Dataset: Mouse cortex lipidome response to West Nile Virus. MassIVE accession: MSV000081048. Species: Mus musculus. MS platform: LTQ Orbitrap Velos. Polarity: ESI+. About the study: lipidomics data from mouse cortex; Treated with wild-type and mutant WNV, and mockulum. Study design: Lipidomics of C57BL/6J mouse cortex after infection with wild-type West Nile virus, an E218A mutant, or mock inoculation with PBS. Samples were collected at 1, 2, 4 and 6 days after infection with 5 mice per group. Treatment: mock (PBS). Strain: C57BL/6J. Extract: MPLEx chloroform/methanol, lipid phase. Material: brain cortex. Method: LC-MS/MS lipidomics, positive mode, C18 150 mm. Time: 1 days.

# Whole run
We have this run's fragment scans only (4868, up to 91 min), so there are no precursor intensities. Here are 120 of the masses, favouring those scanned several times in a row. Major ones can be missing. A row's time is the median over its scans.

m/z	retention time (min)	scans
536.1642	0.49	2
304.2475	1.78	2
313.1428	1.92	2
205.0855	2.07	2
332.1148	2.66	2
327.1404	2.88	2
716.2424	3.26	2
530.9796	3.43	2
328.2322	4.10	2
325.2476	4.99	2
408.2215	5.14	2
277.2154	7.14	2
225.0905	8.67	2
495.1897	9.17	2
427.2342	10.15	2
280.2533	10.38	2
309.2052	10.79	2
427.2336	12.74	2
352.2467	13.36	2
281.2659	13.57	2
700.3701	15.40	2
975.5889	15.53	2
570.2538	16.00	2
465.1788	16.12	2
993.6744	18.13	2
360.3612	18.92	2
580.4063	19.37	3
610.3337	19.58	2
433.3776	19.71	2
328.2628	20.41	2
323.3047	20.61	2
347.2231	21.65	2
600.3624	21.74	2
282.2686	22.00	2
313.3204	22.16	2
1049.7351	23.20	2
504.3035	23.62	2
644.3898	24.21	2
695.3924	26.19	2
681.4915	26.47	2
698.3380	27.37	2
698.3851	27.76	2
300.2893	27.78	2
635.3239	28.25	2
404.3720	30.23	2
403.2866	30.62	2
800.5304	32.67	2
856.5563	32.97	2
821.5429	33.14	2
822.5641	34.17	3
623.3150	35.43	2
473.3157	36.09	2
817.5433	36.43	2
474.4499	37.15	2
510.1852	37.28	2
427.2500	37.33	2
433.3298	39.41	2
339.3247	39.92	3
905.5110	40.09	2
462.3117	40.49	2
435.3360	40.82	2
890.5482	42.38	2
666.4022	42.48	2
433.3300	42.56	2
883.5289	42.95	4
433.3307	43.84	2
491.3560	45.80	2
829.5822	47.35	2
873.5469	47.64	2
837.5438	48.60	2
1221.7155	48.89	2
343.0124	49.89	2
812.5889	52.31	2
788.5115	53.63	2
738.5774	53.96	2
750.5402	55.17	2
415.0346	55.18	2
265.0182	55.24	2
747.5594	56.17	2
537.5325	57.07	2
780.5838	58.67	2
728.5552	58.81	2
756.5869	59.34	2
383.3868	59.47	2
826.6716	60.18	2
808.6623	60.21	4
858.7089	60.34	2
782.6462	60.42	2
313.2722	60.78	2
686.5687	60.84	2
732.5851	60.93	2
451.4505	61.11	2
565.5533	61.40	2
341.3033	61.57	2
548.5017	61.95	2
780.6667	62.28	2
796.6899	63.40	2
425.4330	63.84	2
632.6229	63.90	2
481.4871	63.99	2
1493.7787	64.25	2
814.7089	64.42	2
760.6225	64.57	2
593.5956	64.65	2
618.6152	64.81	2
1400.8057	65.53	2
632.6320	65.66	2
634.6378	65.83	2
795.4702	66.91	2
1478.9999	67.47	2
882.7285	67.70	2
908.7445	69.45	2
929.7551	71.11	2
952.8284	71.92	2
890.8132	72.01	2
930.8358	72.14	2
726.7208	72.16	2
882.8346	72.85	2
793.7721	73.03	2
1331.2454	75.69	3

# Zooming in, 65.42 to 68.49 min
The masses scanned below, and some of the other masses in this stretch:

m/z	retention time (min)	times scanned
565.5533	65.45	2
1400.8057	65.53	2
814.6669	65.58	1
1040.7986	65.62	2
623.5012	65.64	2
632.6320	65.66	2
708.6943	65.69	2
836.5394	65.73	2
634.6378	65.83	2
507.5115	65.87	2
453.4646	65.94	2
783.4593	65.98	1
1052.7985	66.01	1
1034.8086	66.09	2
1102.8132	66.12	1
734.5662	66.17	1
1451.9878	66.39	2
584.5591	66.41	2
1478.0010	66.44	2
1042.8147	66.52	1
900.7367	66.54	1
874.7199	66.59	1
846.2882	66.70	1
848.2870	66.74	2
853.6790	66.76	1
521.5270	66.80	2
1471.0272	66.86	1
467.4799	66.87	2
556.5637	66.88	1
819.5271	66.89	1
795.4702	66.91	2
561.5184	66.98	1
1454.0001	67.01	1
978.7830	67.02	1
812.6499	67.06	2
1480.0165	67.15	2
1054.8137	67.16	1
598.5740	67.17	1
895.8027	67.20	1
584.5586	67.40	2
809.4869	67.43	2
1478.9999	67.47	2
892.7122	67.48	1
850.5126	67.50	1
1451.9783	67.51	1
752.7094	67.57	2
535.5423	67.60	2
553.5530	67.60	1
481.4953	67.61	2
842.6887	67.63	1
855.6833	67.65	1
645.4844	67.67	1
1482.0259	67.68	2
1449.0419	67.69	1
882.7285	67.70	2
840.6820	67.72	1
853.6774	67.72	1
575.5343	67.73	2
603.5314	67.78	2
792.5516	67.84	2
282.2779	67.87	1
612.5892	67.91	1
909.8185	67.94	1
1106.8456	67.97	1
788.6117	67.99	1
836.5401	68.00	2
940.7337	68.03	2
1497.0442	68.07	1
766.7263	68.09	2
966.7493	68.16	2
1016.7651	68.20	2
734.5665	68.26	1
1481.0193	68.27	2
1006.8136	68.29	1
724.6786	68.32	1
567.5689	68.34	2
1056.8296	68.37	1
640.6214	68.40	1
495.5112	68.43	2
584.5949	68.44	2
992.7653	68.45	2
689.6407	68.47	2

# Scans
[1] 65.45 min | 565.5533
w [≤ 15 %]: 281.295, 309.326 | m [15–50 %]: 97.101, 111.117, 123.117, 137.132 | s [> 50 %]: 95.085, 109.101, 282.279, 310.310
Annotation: By mass alone: 137.132 C10H17+, 123.117 C9H15+, 111.117 C8H15+, 109.101 C8H13+, 97.101 C7H13+, 95.085 C7H11+.

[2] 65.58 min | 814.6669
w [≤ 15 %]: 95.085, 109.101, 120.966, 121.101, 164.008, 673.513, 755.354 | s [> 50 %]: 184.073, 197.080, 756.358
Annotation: The ion is best explained as C47H93NO7P+.
Peak formulas, by exact mass: 673.513 C38H74O7P+; 197.080 C10H13O4+; 184.073 C5H15NO4P+; 121.101 C9H13+; 109.101 C8H13+; 95.085 C7H11+

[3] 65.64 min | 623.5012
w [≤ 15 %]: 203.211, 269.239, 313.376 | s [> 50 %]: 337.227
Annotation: The ion is C41H67O4+. This scan alone may not settle the call. Much of the strong signal is not assigned to this ion.

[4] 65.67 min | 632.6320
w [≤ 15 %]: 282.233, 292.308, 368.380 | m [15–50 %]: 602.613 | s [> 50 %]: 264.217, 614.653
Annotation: The ion is C42H82NO2+. This scan alone may not settle the call. Much of the strong signal is not assigned to this ion.

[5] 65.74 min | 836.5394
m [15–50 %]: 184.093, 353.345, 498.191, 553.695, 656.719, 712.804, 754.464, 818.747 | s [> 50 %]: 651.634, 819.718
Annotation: The ion is C46H79NO10P+. This scan alone may not settle the call.

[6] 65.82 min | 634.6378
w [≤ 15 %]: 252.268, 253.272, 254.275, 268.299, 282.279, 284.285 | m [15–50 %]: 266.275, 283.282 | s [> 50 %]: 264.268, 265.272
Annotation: Tentative composition C42H82NO2+. The selected precursor is its M+2 isotope peak.

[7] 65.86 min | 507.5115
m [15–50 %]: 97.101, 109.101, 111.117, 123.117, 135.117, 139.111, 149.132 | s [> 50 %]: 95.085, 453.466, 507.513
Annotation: Tentative composition C34H67O2+.
Peak formulas, by exact mass: 507.513 precursor; 453.466 C30H61O2+ loss of C4H6; 149.132 C11H17+; 139.111 C9H15O+; 135.117 C10H15+; 123.117 C9H15+; 111.117 C8H15+; 109.101 C8H13+; 97.101 C7H13+; 95.085 C7H11+

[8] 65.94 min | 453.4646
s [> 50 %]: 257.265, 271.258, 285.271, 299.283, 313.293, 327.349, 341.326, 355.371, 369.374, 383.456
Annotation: Tentative composition C30H61O2+. Much of the strong signal is not assigned to this ion.

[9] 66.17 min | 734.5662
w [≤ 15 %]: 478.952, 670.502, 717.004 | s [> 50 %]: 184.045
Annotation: Tentative composition C40H81NO8P+.

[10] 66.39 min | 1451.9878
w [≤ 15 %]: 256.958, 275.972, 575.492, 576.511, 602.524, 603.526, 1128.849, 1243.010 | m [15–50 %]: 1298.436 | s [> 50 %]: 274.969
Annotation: C79H146NaO17P2+; most likely C79H146O17P2 as [M+Na]+. No structure assigned. This scan alone may not settle the call.
Peak formulas, by exact mass: 274.969 C3H10NaO9P2+; 256.958 C3H8NaO8P2+

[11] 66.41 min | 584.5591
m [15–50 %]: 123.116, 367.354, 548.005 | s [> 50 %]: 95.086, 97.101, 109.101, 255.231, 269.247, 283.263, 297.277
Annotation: Tentative composition C36H74NO4+.
Peak formulas, by exact mass: 297.277 C19H37O2+; 283.263 C18H35O2+; 269.247 C17H33O2+; 255.231 C16H31O2+; 123.116 C9H15+; 109.101 C8H13+; 97.101 C7H13+; 95.086 C7H11+

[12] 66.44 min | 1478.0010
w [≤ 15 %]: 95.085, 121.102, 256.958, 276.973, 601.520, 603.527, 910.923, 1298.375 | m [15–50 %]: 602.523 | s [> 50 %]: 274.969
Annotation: Tentatively the lipid CL 72:5 (C81H148O17P2, [M+Na]+). This scan alone may not settle the call.
Peak formulas, by exact mass: 274.969 C3H10NaO9P2+; 256.958 C3H8NaO8P2+; 121.102 C9H13+; 95.085 C7H11+

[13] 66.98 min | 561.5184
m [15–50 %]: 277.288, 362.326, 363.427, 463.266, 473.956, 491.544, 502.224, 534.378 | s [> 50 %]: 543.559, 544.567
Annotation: Tentative composition C35H70NaO3+. Another ion of the same compound would help confirm this.

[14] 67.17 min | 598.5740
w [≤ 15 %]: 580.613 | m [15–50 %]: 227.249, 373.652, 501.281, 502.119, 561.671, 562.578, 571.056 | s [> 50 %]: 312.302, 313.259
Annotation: Tentative composition C37H76NO4+.

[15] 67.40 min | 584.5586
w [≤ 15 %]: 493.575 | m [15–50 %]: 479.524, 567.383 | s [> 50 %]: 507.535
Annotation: Tentative composition C36H74NO4+. This scan alone may not settle the call.

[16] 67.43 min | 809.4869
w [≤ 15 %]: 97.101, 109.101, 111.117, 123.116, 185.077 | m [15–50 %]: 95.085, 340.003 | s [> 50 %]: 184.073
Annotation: By mass alone: 123.116 C9H15+, 109.101 C8H13+, 97.101 C7H13+, 95.085 C7H11+.

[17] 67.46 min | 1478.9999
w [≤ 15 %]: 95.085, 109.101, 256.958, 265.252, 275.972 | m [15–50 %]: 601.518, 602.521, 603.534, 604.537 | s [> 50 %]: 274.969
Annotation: By mass alone: 109.101 C8H13+, 95.085 C7H11+.

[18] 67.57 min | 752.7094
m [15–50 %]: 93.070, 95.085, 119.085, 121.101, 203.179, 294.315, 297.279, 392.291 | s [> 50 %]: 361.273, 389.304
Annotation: Tentative composition C47H94NO5+. This scan alone may not settle the call.
Peak formulas, by exact mass: 389.304 C25H41O3+; 361.273 C23H37O3+; 297.279 C19H37O2+; 294.315 C20H40N+; 203.179 C15H23+; 121.101 C9H13+; 119.085 C9H11+; 95.085 C7H11+; 93.070 C7H9+

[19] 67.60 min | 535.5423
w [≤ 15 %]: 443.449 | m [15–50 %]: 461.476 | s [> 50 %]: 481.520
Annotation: Tentative composition C36H71O2+. Another ion of the same compound would help confirm this. Much of the strong signal is not assigned to this ion.

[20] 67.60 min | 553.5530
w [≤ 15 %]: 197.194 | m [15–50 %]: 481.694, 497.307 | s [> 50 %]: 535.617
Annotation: Likely inorganic or metal-containing ion.

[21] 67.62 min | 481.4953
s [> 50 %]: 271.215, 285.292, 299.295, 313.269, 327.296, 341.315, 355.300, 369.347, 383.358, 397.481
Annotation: Tentative composition C32H65O2+. This scan alone may not settle the call. Much of the strong signal is not assigned to this ion.

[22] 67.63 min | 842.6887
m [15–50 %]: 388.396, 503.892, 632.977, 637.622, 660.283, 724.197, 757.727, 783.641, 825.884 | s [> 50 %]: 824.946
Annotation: Tentative composition C49H95NO7P+. The selected precursor is its M+2 isotope peak.

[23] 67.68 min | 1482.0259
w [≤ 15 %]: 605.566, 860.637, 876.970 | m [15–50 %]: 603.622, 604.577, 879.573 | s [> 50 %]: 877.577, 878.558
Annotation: Tentative composition C81H150NaO17P2+. The selected precursor is its M+2 isotope peak.

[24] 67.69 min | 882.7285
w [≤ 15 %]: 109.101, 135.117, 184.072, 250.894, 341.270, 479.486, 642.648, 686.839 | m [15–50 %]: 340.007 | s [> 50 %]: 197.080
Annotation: Tentatively Ubiquinol, COc1c(O)c(C)c(CC=C(C)CCC=C(C)CCC=C(C)CCC=C(C)CCC=C(C)CCC=C(C)CCC=C(C)CCC=C(C)CCC=C(C)CCC=C(C)C)c(O)c1OC or a related isomer (C59H92O4, [M+NH4]+). Class: Prenol lipids.
Possible structures for C59H92O4 [M+NH4]+ (probability): Ubiquinol, COc1c(O)c(C)c(CC=C(C)CCC=C(C)CCC=C(C)CCC=C(C)CCC=C(C)CCC=C(C)CCC=C(C)CCC=C(C)CCC=C(C)CCC=C(C)C)c(O)c1OC 32%; other 68%
Peak formulas, by exact mass: 341.270 C20H37O4+; 197.080 C10H13O4+; 135.117 C10H15+; 109.101 C8H13+

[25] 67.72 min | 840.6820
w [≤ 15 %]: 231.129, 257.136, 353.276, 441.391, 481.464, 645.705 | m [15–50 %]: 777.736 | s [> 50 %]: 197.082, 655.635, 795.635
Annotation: Tentative composition C49H95NO7P+. This scan alone may not settle the call.
Peak formulas, by exact mass: 655.635 C45H83O2+; 197.082 C13H11NO+•

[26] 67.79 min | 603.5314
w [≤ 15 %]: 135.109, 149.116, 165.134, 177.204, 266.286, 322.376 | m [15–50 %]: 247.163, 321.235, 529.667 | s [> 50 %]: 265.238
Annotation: The ion is C39H71O4+. This scan alone may not settle the call.

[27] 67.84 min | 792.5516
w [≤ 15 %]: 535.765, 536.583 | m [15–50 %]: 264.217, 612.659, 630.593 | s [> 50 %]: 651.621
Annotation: Tentative composition C45H79NO8P+. This scan alone may not settle the call. Much of the strong signal is not assigned to this ion.

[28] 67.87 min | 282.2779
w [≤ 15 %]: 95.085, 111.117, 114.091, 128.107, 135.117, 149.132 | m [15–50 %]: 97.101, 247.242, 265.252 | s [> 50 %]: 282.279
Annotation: Tentatively the lipid FA 18:1 amide (C18H35NO, [M+H]+).
Peak formulas, by exact mass: 282.279 precursor; 265.252 C18H33O+ loss of NH3; 247.242 C18H31+ loss of H2O + NH3; 149.132 C11H17+; 135.117 C10H15+; 128.107 C7H14NO+; 114.091 C6H12NO+; 111.117 C8H15+; 97.101 C7H13+; 95.085 C7H11+

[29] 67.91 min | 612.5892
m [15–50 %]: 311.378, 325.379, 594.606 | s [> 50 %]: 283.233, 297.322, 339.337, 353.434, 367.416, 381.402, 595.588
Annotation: Tentative composition C38H78NO4+. This scan alone may not settle the call. Much of the strong signal is not assigned to this ion.

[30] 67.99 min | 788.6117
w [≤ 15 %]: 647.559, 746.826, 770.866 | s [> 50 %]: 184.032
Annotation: Tentative composition C44H87NO8P+.

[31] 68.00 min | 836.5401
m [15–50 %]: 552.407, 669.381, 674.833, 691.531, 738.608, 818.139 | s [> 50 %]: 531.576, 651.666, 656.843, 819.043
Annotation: Tentative composition C46H79NO10P+.

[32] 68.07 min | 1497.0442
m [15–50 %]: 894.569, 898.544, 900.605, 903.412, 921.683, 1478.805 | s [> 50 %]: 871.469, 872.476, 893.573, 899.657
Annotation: Tentative composition C81H153NNaO17P2+. Another ion of the same compound would help confirm this. Much of the strong signal is not assigned to this ion.

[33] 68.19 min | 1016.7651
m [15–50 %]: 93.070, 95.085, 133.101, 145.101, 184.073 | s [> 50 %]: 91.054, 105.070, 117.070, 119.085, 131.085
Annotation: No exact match. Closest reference: TG 62:15 ([M+NH4]+ 990.7545), shifted by +26.0157 (+C2H2). Formula C67H98O6, [M+NH4]+. Suggests C2H2 more (two carbons and a double bond). The formula is firmer than the structure.
Peak formulas, by exact mass: 145.101 C11H13+; 133.101 C10H13+; 131.085 C10H11+; 119.085 C9H11+; 117.070 C9H9+; 105.070 C8H9+; 95.085 C7H11+; 93.070 C7H9+; 91.054 C7H7+

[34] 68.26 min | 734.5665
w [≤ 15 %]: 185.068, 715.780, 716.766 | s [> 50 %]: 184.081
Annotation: The ion is C40H81NO8P+.

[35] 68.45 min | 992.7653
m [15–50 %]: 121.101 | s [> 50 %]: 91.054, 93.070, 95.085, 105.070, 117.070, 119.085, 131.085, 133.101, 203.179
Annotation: [M+NH4]+ of TG 62:14, C65H98O6 (rule-based lipid annotation).
Peak formulas, by exact mass: 203.179 C15H23+; 133.101 C10H13+; 131.085 C10H11+; 121.101 C9H13+; 119.085 C9H11+; 117.070 C9H9+; 105.070 C8H9+; 95.085 C7H11+; 93.070 C7H9+; 91.054 C7H7+

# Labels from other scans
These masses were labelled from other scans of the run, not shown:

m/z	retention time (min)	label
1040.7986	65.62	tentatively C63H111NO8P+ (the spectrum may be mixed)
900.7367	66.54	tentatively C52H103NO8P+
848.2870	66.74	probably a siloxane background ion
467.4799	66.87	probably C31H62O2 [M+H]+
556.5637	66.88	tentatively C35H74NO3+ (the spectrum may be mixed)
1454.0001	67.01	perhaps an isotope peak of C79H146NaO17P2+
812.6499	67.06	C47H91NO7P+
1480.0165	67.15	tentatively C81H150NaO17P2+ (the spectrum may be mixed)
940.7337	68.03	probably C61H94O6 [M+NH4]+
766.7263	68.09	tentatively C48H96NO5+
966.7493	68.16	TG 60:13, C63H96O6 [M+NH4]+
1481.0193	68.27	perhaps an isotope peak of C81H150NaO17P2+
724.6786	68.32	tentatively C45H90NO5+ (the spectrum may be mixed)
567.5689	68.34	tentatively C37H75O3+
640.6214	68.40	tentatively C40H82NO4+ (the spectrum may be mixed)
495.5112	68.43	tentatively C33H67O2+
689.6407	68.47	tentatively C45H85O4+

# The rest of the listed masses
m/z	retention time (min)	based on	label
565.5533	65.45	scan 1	unlabelled
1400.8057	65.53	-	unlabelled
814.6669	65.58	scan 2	C47H93NO7P+
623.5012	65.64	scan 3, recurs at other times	probably C41H67O4+ (the spectrum may be mixed) (perhaps background, or a peak's tail)
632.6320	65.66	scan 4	probably C42H82NO2+ (the spectrum may be mixed)
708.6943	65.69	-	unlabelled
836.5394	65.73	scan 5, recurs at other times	probably C46H79NO10P+ (perhaps background, or a peak's tail)
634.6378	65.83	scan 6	perhaps an isotope peak of C42H82NO2+
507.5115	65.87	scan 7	tentatively C34H67O2+
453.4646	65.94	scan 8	tentatively C30H61O2+ (the spectrum may be mixed)
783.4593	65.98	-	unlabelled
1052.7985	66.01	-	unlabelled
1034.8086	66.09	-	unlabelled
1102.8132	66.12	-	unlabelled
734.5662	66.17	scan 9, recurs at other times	tentatively C40H81NO8P+ (perhaps background, or a peak's tail)
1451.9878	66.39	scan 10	probably C79H146O17P2 [M+Na]+
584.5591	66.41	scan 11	tentatively C36H74NO4+
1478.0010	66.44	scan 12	tentatively CL 72:5, C81H148O17P2 [M+Na]+
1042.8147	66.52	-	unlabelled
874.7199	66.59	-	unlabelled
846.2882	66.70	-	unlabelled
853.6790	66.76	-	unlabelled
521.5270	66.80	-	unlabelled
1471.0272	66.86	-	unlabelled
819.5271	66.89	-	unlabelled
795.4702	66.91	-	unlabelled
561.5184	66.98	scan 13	tentatively C35H70NaO3+
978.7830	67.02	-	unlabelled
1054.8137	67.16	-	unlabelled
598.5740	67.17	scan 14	tentatively C37H76NO4+
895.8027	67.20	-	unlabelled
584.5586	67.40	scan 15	tentatively C36H74NO4+
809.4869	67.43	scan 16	unlabelled
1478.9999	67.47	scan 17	unlabelled
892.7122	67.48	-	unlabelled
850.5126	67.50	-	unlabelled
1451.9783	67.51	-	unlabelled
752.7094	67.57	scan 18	tentatively C47H94NO5+
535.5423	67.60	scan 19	tentatively C36H71O2+ (the spectrum may be mixed)
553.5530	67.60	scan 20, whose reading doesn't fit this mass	unlabelled
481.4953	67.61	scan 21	tentatively C32H65O2+ (the spectrum may be mixed)
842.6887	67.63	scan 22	perhaps an isotope peak of C49H95NO7P+
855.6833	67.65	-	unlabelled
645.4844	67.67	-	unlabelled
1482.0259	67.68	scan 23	perhaps an isotope peak of C81H150NaO17P2+
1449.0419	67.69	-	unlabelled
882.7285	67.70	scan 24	tentatively Ubiquinol or an isomer, C59H92O4 [M+NH4]+
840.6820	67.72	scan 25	tentatively C49H95NO7P+
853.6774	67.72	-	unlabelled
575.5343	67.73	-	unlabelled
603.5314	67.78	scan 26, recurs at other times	probably C39H71O4+ (perhaps background, or a peak's tail)
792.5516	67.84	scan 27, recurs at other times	tentatively C45H79NO8P+ (the spectrum may be mixed) (perhaps background, or a peak's tail)
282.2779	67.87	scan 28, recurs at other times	tentatively FA 18:1 amide, C18H35NO [M+H]+, usually a lab contaminant (perhaps background, or a peak's tail)
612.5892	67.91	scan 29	tentatively C38H78NO4+ (the spectrum may be mixed)
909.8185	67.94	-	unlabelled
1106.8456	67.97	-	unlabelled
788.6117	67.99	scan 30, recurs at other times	tentatively C44H87NO8P+ (perhaps background, or a peak's tail)
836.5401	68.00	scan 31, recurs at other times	tentatively C46H79NO10P+ (perhaps background, or a peak's tail)
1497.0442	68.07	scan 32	tentatively C81H153NNaO17P2+ (the spectrum may be mixed)
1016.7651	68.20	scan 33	probably C67H98O6 [M+NH4]+
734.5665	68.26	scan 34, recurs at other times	probably C40H81NO8P+ (perhaps background, or a peak's tail)
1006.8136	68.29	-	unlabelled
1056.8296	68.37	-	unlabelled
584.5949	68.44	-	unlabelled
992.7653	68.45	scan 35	TG 62:14, C65H98O6 [M+NH4]+